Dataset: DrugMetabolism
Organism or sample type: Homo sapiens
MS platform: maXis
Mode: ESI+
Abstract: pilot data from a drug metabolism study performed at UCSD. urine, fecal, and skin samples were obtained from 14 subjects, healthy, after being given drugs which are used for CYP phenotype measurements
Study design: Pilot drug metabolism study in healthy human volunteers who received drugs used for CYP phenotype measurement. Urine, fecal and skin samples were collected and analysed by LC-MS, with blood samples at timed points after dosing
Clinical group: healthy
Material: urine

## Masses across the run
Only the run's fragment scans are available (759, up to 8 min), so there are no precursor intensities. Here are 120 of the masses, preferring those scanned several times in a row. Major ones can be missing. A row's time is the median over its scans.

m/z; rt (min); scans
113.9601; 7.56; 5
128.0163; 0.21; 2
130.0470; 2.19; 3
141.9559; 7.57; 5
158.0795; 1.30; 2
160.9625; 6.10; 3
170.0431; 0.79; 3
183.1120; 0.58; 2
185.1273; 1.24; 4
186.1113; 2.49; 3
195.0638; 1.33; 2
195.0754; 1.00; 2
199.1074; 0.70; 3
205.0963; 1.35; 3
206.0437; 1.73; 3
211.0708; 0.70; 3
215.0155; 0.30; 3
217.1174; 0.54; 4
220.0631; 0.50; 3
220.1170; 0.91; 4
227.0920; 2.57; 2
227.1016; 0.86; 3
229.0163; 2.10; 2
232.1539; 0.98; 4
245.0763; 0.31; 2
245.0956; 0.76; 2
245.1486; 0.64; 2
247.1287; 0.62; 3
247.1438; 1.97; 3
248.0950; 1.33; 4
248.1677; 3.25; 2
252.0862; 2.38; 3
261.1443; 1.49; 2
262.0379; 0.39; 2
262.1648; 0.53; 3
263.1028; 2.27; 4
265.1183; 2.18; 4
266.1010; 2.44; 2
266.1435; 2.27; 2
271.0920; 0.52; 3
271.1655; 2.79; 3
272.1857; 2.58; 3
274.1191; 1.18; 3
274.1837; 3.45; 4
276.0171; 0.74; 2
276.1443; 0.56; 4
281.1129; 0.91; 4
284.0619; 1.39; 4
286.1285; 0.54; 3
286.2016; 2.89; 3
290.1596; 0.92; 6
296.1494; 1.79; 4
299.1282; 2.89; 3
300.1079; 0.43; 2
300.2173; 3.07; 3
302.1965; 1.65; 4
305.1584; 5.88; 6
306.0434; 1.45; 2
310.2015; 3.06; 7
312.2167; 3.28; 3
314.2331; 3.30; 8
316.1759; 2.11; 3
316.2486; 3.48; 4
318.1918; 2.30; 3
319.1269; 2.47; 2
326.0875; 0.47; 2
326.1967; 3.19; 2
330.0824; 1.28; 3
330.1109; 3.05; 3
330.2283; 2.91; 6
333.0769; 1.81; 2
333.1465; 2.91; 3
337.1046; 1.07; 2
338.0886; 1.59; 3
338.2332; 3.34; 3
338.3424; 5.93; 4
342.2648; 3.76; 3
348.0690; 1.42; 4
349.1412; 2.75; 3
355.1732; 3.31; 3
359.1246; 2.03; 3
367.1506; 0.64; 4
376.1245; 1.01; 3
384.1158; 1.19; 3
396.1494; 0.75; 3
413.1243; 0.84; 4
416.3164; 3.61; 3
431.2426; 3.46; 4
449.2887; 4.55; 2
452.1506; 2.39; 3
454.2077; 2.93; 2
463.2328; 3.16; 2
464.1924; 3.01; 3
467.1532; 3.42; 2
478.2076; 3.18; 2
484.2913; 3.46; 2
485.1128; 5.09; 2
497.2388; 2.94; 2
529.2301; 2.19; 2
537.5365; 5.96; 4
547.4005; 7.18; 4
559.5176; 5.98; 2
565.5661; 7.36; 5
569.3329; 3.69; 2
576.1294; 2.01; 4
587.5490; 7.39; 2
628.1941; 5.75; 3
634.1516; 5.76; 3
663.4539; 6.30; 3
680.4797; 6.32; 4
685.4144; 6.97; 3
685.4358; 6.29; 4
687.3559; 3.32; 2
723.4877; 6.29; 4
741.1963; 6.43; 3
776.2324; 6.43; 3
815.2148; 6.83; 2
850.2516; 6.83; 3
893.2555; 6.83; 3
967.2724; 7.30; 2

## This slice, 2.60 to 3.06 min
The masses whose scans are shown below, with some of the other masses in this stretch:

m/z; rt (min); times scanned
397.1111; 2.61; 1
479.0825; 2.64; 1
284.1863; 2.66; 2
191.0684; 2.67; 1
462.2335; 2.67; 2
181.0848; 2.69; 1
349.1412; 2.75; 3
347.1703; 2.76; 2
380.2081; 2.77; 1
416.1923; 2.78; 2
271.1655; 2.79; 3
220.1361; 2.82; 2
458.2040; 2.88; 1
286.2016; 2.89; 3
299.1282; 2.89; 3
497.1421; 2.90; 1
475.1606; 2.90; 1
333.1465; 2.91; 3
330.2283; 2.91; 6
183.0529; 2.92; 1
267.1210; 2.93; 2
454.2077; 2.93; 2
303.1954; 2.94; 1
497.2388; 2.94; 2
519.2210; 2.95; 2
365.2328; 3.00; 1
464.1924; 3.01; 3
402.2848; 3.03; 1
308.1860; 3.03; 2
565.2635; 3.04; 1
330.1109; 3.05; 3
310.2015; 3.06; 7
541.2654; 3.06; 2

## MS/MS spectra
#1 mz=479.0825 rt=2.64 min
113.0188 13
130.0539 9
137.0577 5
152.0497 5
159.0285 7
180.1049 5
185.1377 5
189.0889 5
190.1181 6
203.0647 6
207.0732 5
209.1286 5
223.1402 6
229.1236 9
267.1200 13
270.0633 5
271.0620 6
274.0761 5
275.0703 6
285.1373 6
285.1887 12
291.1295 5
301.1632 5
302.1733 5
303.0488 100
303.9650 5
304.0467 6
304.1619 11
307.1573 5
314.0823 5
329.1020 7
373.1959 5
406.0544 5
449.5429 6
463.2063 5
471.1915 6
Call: [M+H]+ of C21H18O13; a weak lead is Quercetin-3-O-glucuronide, O=C(O)C1OC(Oc2c(-c3ccc(O)c(O)c3)oc3cc(O)cc(O)c3c2=O)C(O)C(O)C1O or something close to it. (p = 0.56). Class: Flavonoids.
Peak assignments: m/z 137.0577 C8H9O2+ | m/z 159.0285 C6H7O5+ | m/z 189.0889 C12H13O2+ | m/z 275.0703 C18H11O3+ | m/z 303.0488 C15H11O7+ | m/z 329.1020 C18H17O6+
Possible structures for C21H18O13 [M+H]+ (probability): Quercetin-3-O-glucuronide, O=C(O)C1OC(Oc2c(-c3ccc(O)c(O)c3)oc3cc(O)cc(O)c3c2=O)C(O)C(O)C1O, p=0.41 | quercetin-3'-glucuronide, O=C(O)C1OC(Oc2cc(-c3oc4cc(O)cc(O)c4c(=O)c3O)ccc2O)C(O)C(O)C1O, p=0.11 | Quercetin-4'-glucuronide, O=C(O)C1OC(Oc2ccc(-c3oc4cc(O)cc(O)c4c(=O)c3O)cc2O)C(O)C(O)C1O, p=0.05 | other, p=0.43

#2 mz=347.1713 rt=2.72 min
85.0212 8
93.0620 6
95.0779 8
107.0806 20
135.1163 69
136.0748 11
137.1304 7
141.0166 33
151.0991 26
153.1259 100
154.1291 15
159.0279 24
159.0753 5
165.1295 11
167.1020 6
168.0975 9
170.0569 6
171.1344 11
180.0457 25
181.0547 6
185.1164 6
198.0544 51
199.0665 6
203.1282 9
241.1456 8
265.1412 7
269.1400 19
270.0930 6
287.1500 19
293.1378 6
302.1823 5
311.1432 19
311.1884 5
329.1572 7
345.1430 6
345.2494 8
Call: Composition C16H27O8+; not identified further. (p = 0.97).
Peak assignments: m/z 135.1163 C10H15+ | m/z 137.1304 C10H17+ | m/z 141.0166 C6H5O4+ | m/z 153.1259 C10H17O+ | m/z 159.0279 C6H7O5+ | m/z 185.1164 C10H17O3+ | m/z 203.1282 C10H19O4+ | m/z 265.1412 C15H21O4+ | m/z 269.1400 C14H21O5+ | m/z 287.1500 C14H23O6+ | m/z 293.1378 C16H21O5+ | m/z 329.1572 C16H25O7+

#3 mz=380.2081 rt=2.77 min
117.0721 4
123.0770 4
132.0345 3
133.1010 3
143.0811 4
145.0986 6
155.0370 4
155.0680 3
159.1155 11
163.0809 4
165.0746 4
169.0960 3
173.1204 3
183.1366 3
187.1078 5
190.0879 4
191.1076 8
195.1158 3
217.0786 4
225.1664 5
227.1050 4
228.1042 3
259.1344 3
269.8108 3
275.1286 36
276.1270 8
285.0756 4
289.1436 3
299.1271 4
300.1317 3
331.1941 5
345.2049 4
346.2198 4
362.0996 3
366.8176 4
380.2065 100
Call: Best ion formula, uncertain: C20H30NO6+. This scan alone may not settle the call.

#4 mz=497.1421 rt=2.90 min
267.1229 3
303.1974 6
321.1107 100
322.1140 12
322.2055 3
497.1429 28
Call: C24H26NaO10+; most likely C24H26O10 as [M+Na]+. No structure assigned. (p = 0.91) Class: Lignan glycosides. Another ion of the same compound would help confirm this.

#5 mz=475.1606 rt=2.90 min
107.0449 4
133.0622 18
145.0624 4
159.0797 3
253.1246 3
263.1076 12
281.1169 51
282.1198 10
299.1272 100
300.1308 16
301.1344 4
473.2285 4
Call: Comes out with scan 4, and together they fit one molecule, C24H26O10, as [M+Na]+ there and [M+H]+ here. That would make the ion C24H27O10+.
Peak assignments: m/z 263.1076 C18H15O2+ | m/z 281.1169 C18H17O3+ | m/z 299.1272 C18H19O4+
Possible structures for C24H26O10 [M+H]+ (probability): Enterolactone 3''-glucuronide, O=C1OCC(Cc2cccc(OC3OC(C(=O)O)C(O)C(O)C3O)c2)C1Cc1cccc(O)c1, p=0.36 | Enterolactone 3'-glucuronide, O=C1OCC(Cc2cccc(O)c2)C1Cc1cccc(OC2OC(C(=O)O)C(O)C(O)C2O)c1, p=0.32 | other, p=0.32

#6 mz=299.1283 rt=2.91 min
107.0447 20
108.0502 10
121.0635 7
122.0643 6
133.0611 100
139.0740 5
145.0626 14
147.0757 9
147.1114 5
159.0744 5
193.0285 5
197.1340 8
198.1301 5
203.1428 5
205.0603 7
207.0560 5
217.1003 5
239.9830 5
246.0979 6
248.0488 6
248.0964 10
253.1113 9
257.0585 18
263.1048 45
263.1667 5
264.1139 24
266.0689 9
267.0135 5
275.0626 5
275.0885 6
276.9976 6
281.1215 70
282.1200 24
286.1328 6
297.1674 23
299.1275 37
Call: Composition C18H19O4+; not identified further.

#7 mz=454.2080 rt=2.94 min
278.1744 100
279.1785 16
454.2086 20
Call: C22H32NO9+; most likely C22H31NO9 as [M+H]+. No structure assigned. This scan alone may not settle the call. (p = 0.89).
Peak assignments: m/z 278.1744 C16H24NO3+ | m/z 454.2086 C22H32NO9+ precursor
Possible structures for C22H31NO9 [M+H]+ (probability): O=C(O)C1OC(Oc2cc(CCCCC(=O)N3CCCCC3)ccc2O)C(O)C(O)C1O (in silico), p=0.07 | O=C(O)C1OC(Oc2ccc(CCCCC(=O)N3CCCCC3)cc2O)C(O)C(O)C1O (in silico), p=0.07 | other, p=0.86

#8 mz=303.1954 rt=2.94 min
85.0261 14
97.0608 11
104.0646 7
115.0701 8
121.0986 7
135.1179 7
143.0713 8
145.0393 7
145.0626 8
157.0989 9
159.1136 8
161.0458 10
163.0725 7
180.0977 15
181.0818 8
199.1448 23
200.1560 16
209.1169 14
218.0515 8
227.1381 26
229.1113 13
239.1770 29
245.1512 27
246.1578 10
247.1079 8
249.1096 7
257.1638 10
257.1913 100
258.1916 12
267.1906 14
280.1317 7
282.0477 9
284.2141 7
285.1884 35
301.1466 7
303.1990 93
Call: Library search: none. No formula scored well. Precursor loses CH2O2 to 257.1913, CH2O2 + H2O to 239.1770. Fragments with one fitting formula: 135.1179 C10H15+.

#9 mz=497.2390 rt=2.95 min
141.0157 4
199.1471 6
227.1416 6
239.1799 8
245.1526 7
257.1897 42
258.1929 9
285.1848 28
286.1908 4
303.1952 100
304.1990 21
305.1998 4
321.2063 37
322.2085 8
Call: C25H37O10+; most likely C25H36O10 as [M+H]+. No structure assigned. (p = 0.89).
Peak assignments: m/z 199.1471 C15H19+ | m/z 227.1416 C16H19O+ | m/z 239.1799 C18H23+ | m/z 245.1526 C16H21O2+ | m/z 257.1897 C18H25O+ | m/z 285.1848 C19H25O2+ | m/z 303.1952 C19H27O3+ | m/z 321.2063 C19H29O4+
Possible structures for C25H36O10 [M+H]+ (probability): Atractyligenin 2-glucuronide, C=C1C2CCC3C4(C)CC(OC5OC(C(=O)O)C(O)C(O)C5O)CC(C(=O)O)C4CCC3(C2)C1O, p=0.12 | other, p=0.88

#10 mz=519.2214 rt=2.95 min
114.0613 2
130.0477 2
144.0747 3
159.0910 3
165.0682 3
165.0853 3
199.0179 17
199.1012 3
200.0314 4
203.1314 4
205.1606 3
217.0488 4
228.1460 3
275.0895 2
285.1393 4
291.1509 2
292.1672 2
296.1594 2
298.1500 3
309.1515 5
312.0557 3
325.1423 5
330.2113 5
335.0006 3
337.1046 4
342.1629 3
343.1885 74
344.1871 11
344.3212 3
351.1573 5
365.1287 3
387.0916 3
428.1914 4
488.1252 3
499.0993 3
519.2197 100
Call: Comes out with scan 9, and together they fit one molecule, C25H36O10, as [M+H]+ there and [M+Na]+ here. The ion is then C25H36NaO10+.
Peak assignments: m/z 217.0488 C12H9O4+ | m/z 309.1515 C13H25O8+ | m/z 325.1423 C18H22NaO4+ | m/z 519.2197 C25H36NaO10+ precursor

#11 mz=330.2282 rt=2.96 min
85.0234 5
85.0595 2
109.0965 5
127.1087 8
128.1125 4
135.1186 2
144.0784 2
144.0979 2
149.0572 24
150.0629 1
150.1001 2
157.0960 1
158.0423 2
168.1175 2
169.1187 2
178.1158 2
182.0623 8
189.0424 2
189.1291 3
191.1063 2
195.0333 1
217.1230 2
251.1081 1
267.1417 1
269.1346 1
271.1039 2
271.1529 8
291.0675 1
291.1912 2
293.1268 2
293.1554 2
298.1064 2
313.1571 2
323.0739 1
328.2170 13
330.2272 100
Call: Composition C17H32NO5+; not identified further. This scan alone may not settle the call.

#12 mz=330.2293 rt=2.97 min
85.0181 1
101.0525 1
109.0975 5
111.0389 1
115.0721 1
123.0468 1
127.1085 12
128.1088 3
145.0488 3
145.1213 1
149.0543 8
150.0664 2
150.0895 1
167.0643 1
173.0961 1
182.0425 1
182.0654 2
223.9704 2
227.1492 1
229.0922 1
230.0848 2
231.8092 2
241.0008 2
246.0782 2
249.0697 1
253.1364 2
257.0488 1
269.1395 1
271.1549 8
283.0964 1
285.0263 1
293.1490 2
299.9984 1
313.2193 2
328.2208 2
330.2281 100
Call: Composition C17H32NO5+; not identified further. This scan alone may not settle the call.

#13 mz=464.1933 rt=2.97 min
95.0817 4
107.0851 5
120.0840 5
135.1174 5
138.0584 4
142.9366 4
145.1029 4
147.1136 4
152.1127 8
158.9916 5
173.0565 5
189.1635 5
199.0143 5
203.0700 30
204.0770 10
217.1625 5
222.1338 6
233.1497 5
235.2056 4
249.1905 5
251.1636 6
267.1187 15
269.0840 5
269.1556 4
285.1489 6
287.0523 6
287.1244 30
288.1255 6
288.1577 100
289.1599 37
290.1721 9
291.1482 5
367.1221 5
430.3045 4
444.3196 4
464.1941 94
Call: C23H30NO9+; most likely C23H29NO9 as [M+H]+. No structure assigned. (p = 0.87). Class: Organooxygen compounds. This scan alone may not settle the call.
Peak assignments: m/z 107.0851 C8H11+ | m/z 135.1174 C10H15+ | m/z 158.9916 C5H3O6+ | m/z 189.1635 C14H21+ | m/z 203.0700 C12H11O3+ | m/z 222.1338 C9H20NO5+ | m/z 251.1636 C15H23O3+ | m/z 267.1187 C14H19O5+ | m/z 269.0840 C9H17O9+ | m/z 285.1489 C18H21O3+ | m/z 287.0523 C15H11O6+ | m/z 287.1244 C17H19O4+ | m/z 288.1577 C17H22NO3+ | m/z 290.1721 C17H24NO3+ | m/z 464.1941 C23H30NO9+ precursor
Possible structures for C23H29NO9 [M+H]+ (probability): COc1cc(C=CC=CC(=O)N2CCCCC2)ccc1OC1OC(C(=O)O)C(O)C(O)C1O (in silico), p=0.16 | other, p=0.84

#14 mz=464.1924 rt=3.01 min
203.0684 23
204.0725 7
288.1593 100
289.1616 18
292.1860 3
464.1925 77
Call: C23H30NO9+; most likely C23H29NO9 as [M+H]+. No structure assigned. (p = 0.96). Class: Organooxygen compounds.
Peak assignments: m/z 203.0684 C12H11O3+ | m/z 288.1593 C17H22NO3+ | m/z 464.1925 C23H30NO9+ precursor
Possible structures for C23H29NO9 [M+H]+ (probability): COc1cc(C=CC=CC(=O)N2CCCCC2)ccc1OC1OC(C(=O)O)C(O)C(O)C1O (in silico), p=0.20 | other, p=0.80

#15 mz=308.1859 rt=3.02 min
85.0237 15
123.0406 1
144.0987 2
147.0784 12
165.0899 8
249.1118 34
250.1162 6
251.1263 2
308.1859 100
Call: Composition C17H26NO4+; not identified further. (p = 0.92).
Peak assignments: m/z 147.0784 C10H11O+ | m/z 165.0899 C10H13O2+ | m/z 249.1118 C14H17O4+ | m/z 251.1263 C14H19O4+ | m/z 308.1859 C17H26NO4+ precursor

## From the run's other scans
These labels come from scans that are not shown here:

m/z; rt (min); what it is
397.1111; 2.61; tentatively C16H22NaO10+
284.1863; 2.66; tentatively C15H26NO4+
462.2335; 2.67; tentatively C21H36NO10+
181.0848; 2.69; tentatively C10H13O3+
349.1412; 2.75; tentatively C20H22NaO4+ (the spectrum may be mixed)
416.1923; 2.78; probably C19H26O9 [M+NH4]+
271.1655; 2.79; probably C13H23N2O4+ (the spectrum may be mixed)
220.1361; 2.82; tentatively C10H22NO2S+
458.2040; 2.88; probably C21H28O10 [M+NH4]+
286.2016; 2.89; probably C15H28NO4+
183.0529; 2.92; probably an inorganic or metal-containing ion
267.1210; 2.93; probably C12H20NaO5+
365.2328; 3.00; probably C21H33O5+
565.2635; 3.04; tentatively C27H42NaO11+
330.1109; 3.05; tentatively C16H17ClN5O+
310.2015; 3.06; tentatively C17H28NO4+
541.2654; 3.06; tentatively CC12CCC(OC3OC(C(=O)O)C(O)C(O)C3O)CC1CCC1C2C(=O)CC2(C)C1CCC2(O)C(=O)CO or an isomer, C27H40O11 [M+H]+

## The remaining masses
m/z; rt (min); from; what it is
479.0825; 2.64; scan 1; tentatively Quercetin-3-O-glucuronide or an isomer, C21H18O13 [M+H]+
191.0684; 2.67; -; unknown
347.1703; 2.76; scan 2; C16H27O8+
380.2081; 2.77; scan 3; tentatively C20H30NO6+
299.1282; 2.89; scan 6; probably C18H19O4+
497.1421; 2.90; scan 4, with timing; probably [M+Na]+ of the molecule that gives 475.1606 (C24H26O10)
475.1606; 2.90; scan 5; probably C24H26O10 [M+H]+
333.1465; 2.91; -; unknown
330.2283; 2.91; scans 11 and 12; probably C17H32NO5+
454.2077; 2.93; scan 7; probably C22H31NO9 [M+H]+
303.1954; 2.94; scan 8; unknown
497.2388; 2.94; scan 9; probably C25H36O10 [M+H]+
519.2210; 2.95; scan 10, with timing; probably [M+Na]+ of the molecule that gives 497.2388 (C25H36O10)
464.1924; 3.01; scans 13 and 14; probably C23H29NO9 [M+H]+
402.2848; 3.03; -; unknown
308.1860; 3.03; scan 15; C17H26NO4+

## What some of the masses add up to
- At 2.90 min, 2 masses probably come from one molecule, C24H26O10: 475.1606 [M+H]+ and 497.1421 [M+Na]+.
- At 2.94 min, 2 masses probably come from one molecule, C25H36O10: 497.2388 [M+H]+ and 519.2210 [M+Na]+.